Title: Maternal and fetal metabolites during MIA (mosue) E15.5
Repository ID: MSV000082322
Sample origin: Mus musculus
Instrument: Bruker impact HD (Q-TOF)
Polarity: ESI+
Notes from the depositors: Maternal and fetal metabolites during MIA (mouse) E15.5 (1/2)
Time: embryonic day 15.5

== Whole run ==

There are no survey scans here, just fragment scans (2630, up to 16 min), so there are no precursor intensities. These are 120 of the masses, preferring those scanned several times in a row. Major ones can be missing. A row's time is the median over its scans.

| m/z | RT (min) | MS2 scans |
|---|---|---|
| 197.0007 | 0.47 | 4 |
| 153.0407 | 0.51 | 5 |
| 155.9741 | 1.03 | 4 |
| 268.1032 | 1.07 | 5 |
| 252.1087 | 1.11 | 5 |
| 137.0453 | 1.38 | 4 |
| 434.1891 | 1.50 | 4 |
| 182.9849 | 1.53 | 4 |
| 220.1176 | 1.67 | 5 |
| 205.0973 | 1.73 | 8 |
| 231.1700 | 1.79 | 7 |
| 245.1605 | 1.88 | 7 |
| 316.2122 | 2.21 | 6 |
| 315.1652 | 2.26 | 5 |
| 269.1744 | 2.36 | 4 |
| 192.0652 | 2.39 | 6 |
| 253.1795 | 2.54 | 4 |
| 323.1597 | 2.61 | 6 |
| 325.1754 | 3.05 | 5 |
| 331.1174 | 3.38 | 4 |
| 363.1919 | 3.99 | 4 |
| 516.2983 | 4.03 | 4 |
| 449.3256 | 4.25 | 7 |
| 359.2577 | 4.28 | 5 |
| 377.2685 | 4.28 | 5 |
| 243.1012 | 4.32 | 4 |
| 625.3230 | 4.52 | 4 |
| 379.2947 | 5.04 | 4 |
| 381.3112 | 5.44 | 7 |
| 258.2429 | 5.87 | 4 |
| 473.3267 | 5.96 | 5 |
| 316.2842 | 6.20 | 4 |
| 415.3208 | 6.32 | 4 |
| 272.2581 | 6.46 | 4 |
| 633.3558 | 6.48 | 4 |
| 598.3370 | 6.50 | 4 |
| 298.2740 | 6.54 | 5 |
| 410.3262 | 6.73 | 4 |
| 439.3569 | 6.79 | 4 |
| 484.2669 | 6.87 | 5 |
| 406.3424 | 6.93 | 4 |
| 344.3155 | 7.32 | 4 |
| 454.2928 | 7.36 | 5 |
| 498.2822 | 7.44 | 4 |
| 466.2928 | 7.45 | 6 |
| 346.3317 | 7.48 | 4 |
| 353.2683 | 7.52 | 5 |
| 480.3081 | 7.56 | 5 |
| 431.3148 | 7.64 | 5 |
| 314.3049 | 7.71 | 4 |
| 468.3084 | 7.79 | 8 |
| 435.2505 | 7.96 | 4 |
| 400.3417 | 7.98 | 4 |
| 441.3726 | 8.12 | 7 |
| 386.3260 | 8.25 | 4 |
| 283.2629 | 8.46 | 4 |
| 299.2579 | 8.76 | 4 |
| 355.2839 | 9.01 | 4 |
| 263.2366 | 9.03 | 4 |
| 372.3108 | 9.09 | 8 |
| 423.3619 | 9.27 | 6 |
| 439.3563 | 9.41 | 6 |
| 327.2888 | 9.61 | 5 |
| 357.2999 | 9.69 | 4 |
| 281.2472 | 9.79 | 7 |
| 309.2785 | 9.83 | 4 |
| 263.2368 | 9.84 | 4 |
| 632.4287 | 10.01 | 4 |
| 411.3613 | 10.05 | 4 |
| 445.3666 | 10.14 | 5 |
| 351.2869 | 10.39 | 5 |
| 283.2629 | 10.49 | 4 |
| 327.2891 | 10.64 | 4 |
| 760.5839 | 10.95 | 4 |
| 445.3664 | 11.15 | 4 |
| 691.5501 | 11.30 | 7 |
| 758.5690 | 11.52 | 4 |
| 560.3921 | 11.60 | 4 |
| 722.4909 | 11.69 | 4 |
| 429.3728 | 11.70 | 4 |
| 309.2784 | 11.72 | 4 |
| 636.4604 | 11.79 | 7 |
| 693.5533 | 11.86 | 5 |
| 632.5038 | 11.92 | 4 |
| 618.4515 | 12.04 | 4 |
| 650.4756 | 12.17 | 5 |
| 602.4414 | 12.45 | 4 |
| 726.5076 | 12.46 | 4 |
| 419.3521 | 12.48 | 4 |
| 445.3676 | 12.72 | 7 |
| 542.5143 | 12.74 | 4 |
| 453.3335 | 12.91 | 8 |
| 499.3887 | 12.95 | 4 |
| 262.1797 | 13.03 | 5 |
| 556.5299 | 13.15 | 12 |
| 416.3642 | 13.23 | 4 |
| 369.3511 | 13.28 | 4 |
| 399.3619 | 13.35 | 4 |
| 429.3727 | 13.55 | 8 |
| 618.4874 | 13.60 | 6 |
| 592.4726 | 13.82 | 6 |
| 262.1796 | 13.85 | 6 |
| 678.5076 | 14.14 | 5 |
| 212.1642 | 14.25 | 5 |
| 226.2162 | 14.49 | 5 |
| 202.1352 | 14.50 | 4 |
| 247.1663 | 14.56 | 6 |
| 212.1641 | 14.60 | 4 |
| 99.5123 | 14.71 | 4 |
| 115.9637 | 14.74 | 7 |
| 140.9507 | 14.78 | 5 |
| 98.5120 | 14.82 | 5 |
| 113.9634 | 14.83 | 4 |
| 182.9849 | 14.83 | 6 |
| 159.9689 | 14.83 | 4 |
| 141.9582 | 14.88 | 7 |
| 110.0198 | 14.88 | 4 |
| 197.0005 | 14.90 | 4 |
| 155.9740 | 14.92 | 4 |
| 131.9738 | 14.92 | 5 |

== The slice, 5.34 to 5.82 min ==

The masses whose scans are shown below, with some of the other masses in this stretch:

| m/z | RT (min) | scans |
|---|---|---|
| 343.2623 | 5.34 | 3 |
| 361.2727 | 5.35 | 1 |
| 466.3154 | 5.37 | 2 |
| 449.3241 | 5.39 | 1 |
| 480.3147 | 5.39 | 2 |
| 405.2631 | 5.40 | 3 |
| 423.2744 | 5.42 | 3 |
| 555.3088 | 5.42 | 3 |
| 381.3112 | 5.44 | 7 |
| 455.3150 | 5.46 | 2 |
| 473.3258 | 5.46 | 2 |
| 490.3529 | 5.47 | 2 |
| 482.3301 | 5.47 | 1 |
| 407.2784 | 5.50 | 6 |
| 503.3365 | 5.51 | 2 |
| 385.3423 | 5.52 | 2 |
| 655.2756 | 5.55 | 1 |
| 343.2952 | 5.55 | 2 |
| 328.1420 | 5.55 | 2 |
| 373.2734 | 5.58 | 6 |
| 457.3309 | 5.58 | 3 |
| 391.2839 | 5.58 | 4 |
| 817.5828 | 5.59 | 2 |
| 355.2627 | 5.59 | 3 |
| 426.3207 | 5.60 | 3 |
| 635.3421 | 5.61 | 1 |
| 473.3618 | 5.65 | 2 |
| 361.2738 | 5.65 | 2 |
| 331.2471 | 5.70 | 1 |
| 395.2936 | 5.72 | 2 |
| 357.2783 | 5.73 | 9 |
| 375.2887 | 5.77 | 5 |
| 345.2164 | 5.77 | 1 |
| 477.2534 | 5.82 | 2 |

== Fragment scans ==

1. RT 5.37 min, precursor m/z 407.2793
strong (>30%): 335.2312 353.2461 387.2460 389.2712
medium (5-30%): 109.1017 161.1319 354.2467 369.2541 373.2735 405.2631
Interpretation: Ion C24H39O5+, likely [M+H]+ of C24H38O5; structure open.

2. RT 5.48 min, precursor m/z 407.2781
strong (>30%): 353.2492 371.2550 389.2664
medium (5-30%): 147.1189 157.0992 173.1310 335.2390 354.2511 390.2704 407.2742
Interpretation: Composition C24H39O5+; not identified further.

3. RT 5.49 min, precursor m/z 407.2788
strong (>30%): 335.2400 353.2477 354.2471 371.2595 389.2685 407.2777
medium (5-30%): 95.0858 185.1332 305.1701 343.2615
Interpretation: Ion C24H39O5+, likely [M+H]+ of C24H38O5; structure open.

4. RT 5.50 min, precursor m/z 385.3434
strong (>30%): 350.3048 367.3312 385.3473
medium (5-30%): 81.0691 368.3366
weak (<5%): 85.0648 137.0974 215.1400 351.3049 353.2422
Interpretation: Ion C22H45N2O3+, likely [M+H]+ of C22H44N2O3; structure open. (p = 0.71).
Assigned peaks: 367.3312: C22H43N2O2+ loss of H2O; 350.3048: C22H40NO2+ loss of H2O + NH3; 81.0691: C6H9+

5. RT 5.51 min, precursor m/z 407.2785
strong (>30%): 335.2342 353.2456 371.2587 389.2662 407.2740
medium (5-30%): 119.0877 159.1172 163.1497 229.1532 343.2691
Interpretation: Ion C24H39O5+, likely [M+H]+ of C24H38O5; structure open.

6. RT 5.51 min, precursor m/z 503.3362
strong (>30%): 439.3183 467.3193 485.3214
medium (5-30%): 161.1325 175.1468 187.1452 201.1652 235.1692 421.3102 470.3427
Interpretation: Ion C30H47O6+, likely [M+H]+ of C30H46O6; structure open.

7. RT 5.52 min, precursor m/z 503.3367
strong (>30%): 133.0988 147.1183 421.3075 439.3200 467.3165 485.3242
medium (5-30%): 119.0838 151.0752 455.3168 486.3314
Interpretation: Composition C30H47O6+; not identified further.

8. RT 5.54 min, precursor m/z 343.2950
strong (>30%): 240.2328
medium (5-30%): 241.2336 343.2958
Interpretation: Best ion formula, uncertain: C19H39N2O3+. The call may need more than this one scan.

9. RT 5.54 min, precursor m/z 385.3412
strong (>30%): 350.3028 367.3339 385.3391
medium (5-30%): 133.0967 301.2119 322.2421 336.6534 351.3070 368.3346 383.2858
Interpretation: Precursor loses H2O + NH3 to 350.3028. Fragments with one fitting formula: 133.0967 C5H13N2O2+. No formula scored well. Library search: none.

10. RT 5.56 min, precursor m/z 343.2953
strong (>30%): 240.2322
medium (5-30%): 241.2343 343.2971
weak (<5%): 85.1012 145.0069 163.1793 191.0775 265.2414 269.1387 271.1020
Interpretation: Candidate ion formulas, none certain: C19H39N2O3+ 0.19. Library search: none.

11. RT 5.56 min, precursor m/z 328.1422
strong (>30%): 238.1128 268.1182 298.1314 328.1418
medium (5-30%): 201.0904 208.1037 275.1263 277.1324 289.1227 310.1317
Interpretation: Precursor loses H2O to 310.1317, CH2O to 298.1314. No formula scored well. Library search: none.

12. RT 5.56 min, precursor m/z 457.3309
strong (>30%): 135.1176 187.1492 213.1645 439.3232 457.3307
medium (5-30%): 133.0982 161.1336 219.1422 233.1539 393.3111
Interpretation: Best ion formula, uncertain: C29H45O4+.

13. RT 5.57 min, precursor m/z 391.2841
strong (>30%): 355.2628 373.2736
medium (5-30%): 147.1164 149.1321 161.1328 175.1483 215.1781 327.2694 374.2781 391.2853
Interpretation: Composition C24H39O4+; not identified further. (p = 1.00).
Assigned peaks: 391.2853: precursor; 373.2736: C24H37O3+ loss of H2O; 355.2628: C24H35O2+ loss of 2 H2O; 215.1781: C16H23+; 175.1483: C13H19+; 161.1328: C12H17+; 149.1321: C11H17+; 147.1164: C11H15+

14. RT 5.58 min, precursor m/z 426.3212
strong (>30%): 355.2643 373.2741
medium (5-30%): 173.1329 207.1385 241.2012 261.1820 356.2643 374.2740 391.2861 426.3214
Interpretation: Composition C24H44NO5+; not identified further. A better scan would help confirm this.

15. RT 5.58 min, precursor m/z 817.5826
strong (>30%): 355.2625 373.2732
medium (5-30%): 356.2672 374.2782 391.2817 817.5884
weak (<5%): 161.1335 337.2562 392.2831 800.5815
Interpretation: Composition C48H81O10+; not identified further. (p = 1.00). Likely class: Steroids and steroid derivatives.
Assigned peaks: 817.5884: precursor; 373.2732: C24H37O3+; 355.2625: C24H35O2+

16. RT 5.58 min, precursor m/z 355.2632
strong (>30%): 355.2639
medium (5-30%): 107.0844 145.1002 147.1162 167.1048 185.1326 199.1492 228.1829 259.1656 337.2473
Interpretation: Best ion formula, uncertain: C24H35O2+. Possibly formed in the source.

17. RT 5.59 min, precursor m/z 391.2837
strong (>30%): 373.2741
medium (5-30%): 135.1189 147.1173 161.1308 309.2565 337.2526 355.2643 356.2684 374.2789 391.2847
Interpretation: Composition C24H39O4+; not identified further. (p = 1.00).
Assigned peaks: 391.2847: precursor; 373.2741: C24H37O3+ loss of H2O; 337.2526: C24H33O+ loss of 3 H2O; 309.2565: C23H33+; 147.1173: C11H15+
Chance of each structure: 3beta-Hydroxy-11-oxo-5beta-cholan-24-oic Acid, CC(CCC(=O)O)C1CCC2C3CCC4CC(O)CCC4(C)C3C(=O)CC12C as [M+H]+ 0.06; cholic acid, CC(CCC(=O)O)C1CCC2C3C(O)CC4CC(O)CCC4(C)C3CC(O)C12C as [M+H-H2O]+ 0.04; 3a,7k-chenodeoxy-cholic-acid, CC(CCC(=O)O)C1CCC2C3C(=O)CC4CC(O)CCC4(C)C3CCC12C as [M+H]+ 0.04; not listed 0.86

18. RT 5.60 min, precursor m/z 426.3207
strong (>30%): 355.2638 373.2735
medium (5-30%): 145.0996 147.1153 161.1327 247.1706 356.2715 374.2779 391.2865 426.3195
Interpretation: Ion C24H44NO5+, likely [M+NH4]+ of C24H40O5; structure open. A better scan would help confirm this. (p = 0.76).
Assigned peaks: 426.3195: precursor; 373.2735: C24H37O3+ loss of 2 H2O + NH3; 356.2715: C24H36O2+•; 355.2638: C24H35O2+; 161.1327: C12H17+
Chance of each structure for C24H40O5 [M+NH4]+: cholic acid, CC(CCC(=O)O)C1CCC2C3C(O)CC4CC(O)CCC4(C)C3CC(O)C12C 0.23; 1,3,12-Trihydroxycholan-24-oic acid, CC(CCC(=O)O)C1CCC2C3CCC4CC(O)CC(O)C4(C)C3CC(O)C12C 0.05; 1beta,3alpha,7alpha-Trihydroxy-5beta-cholan-24-oic Acid, CC(CCC(=O)O)C1CCC2C3C(O)CC4CC(O)CC(O)C4(C)C3CCC12C 0.05; not listed 0.67

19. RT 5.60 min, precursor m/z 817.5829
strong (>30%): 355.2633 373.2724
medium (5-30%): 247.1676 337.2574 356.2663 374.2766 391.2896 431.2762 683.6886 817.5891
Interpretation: Appears at about the same time as scan 18, and the two masses fit one molecule, C24H40O5, as [M+NH4]+ there and [2M+H]+ here. That would make the ion C48H81O10+.
Assigned peaks: 817.5891: precursor; 373.2724: C24H37O3+; 355.2633: C24H35O2+; 337.2574: C17H37O6+

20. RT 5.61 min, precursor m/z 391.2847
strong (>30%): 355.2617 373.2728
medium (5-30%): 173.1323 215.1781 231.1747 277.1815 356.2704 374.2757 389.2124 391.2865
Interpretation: Composition C24H39O4+; not identified further. (p = 1.00). Likely class: Steroids and steroid derivatives.
Assigned peaks: 391.2865: precursor; 373.2728: C24H37O3+ loss of H2O; 356.2704: C24H36O2+•; 355.2617: C24H35O2+ loss of 2 H2O; 231.1747: C16H23O+; 215.1781: C16H23+; 173.1323: C13H17+
Chance of each structure: 3beta-Hydroxy-11-oxo-5beta-cholan-24-oic Acid, CC(CCC(=O)O)C1CCC2C3CCC4CC(O)CCC4(C)C3C(=O)CC12C as [M+H]+ 0.06; cholic acid, CC(CCC(=O)O)C1CCC2C3C(O)CC4CC(O)CCC4(C)C3CC(O)C12C as [M+H-H2O]+ 0.04; 3a,7k-chenodeoxy-cholic-acid, CC(CCC(=O)O)C1CCC2C3C(=O)CC4CC(O)CCC4(C)C3CCC12C as [M+H]+ 0.04; not listed 0.86

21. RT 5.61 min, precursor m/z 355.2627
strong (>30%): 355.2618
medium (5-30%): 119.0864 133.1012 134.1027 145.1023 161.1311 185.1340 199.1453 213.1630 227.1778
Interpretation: Composition C24H35O2+; not identified further. Possibly formed in the source.

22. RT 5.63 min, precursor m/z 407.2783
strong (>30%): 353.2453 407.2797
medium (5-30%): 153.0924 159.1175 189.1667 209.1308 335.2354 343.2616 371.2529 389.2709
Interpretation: Ion C24H39O5+, likely [M+H]+ of C24H38O5; structure open.

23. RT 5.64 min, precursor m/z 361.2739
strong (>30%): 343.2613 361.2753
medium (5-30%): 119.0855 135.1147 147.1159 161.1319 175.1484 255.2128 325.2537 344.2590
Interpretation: Composition C23H37O3+; not identified further.

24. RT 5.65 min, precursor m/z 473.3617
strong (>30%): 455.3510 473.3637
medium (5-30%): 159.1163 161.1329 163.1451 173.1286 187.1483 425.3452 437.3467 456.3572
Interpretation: Composition C30H49O4+; not identified further.

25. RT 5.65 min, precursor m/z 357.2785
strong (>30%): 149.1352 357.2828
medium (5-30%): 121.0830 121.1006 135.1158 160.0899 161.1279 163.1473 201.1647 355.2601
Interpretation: Fragments with one fitting formula: 163.1473 C12H19+, 121.1006 C9H13+. No formula scored well. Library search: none.

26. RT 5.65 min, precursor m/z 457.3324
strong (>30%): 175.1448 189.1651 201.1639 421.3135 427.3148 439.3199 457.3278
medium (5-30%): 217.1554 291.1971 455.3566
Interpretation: Composition C29H45O4+; not identified further. A better scan would help confirm this.

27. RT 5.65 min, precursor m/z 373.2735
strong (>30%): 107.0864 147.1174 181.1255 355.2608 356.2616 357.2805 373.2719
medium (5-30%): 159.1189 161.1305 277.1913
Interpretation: No formula scored well. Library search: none.

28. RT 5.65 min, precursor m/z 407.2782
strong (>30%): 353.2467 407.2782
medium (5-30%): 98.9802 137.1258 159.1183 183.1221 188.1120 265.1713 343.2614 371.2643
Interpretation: Best ion formula, uncertain: C24H39O5+. Much of the strong signal is not assigned to this ion.

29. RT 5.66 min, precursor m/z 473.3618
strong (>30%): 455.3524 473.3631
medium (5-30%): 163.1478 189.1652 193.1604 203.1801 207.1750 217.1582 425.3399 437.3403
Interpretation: Composition C30H49O4+; not identified further.

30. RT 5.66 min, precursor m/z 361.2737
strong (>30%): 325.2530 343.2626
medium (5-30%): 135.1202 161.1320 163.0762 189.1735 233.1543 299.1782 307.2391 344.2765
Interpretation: Composition C23H37O3+; not identified further. Much of the strong signal is not assigned to this ion.

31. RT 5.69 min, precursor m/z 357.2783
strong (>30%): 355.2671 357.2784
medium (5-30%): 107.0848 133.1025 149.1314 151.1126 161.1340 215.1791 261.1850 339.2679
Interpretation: Best ion formula, uncertain: C24H37O2+.

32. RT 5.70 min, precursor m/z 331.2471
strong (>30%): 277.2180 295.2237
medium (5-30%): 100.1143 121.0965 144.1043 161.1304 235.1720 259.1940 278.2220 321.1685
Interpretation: Best ion formula, uncertain: C18H35O5+. The call may need more than this one scan.

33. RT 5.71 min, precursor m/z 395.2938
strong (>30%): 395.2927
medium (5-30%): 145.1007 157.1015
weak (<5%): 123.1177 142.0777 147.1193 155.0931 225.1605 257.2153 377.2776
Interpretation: Best ion formula, uncertain: C27H39O2+.

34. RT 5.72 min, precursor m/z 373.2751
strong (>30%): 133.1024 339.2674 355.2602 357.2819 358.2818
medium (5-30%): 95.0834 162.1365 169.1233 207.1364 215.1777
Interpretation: Best ion formula, uncertain: C24H37O3+. A better scan would help confirm this.

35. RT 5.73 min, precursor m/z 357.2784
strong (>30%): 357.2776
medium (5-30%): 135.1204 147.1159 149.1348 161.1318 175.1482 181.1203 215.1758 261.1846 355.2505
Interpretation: Composition C24H37O2+; not identified further.

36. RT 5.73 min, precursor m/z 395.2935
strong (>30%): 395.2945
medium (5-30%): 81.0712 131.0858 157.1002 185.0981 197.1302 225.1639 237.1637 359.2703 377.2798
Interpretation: Best ion formula, uncertain: C27H39O2+. A better scan would help confirm this.

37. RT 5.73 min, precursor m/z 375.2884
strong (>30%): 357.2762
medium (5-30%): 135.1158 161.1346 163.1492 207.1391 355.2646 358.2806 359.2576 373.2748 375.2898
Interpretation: Composition C24H39O3+; not identified further.

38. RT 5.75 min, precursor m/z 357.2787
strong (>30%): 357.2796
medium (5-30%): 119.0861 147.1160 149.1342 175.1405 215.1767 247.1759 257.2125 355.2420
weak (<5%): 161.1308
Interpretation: Composition C24H37O2+; not identified further.

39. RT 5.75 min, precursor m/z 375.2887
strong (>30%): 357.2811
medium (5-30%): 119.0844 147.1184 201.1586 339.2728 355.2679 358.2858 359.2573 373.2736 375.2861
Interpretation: Composition C24H39O3+; not identified further.

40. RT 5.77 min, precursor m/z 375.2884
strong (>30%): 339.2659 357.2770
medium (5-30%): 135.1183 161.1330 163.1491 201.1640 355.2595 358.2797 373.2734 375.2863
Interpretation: Composition C24H39O3+; not identified further.

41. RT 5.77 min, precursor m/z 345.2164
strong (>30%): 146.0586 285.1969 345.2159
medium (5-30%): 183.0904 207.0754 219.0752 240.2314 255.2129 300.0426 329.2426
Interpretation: No formula scored well. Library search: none.

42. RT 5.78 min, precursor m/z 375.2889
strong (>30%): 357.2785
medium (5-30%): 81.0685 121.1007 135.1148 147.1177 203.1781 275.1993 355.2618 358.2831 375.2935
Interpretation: Composition C24H39O3+; not identified further. (p = 1.00).
Assigned peaks: 357.2785: C24H37O2+ loss of H2O; 275.1993: C18H27O2+; 203.1781: C15H23+; 121.1007: C9H13+

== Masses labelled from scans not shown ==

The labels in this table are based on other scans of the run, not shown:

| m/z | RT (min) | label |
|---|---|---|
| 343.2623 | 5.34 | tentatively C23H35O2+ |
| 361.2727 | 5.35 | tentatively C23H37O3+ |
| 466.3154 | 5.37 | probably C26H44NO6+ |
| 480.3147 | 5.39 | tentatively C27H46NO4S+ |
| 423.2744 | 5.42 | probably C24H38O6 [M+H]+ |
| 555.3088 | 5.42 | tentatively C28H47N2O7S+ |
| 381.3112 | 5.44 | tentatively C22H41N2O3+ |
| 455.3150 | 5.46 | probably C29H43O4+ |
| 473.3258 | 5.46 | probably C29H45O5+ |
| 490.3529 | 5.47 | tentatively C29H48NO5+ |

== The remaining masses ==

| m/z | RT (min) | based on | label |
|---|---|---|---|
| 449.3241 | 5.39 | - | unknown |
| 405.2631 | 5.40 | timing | probably [M+H-H2O]+ of the molecule that gives 423.2744 (C24H38O6) |
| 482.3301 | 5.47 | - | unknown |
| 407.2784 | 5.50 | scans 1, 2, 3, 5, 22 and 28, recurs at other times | probably C24H38O5 [M+H]+ (perhaps background, or a peak's tail) |
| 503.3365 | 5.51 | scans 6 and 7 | probably C30H46O6 [M+H]+ |
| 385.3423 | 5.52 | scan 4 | probably C22H44N2O3 [M+H]+ |
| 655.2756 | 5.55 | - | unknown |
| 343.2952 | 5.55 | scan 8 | tentatively C19H39N2O3+ |
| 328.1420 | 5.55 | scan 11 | unknown |
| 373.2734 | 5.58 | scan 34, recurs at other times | tentatively C24H37O3+ (perhaps background, or a peak's tail) |
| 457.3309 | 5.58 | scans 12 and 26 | tentatively C29H45O4+ |
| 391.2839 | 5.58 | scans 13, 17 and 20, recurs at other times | C24H39O4+ (perhaps background, or a peak's tail) |
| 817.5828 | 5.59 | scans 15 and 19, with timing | probably [2M+H]+ of the molecule that gives 426.3207 (C24H40O5) |
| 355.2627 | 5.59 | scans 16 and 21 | tentatively C24H35O2+ |
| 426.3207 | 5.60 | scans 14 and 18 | probably C24H40O5 [M+NH4]+ |
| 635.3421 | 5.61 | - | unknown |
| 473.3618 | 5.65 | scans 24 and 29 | probably C30H49O4+ |
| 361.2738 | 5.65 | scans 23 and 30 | probably C23H37O3+ |
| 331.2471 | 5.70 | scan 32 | tentatively C18H35O5+ |
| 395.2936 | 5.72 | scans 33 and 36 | tentatively C27H39O2+ |
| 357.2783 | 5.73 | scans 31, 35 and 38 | tentatively C24H37O2+ |
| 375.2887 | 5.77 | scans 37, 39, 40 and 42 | probably C24H39O3+ |
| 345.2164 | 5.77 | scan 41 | unknown |
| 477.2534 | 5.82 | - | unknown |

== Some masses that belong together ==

- At 5.42 min, 2 masses probably come from one molecule, C24H38O6: 423.2744 [M+H]+ and 405.2631 [M+H-H2O]+.
- At 5.60 min, 2 masses probably come from one molecule, C24H40O5: 426.3207 [M+NH4]+ and 817.5828 [2M+H]+.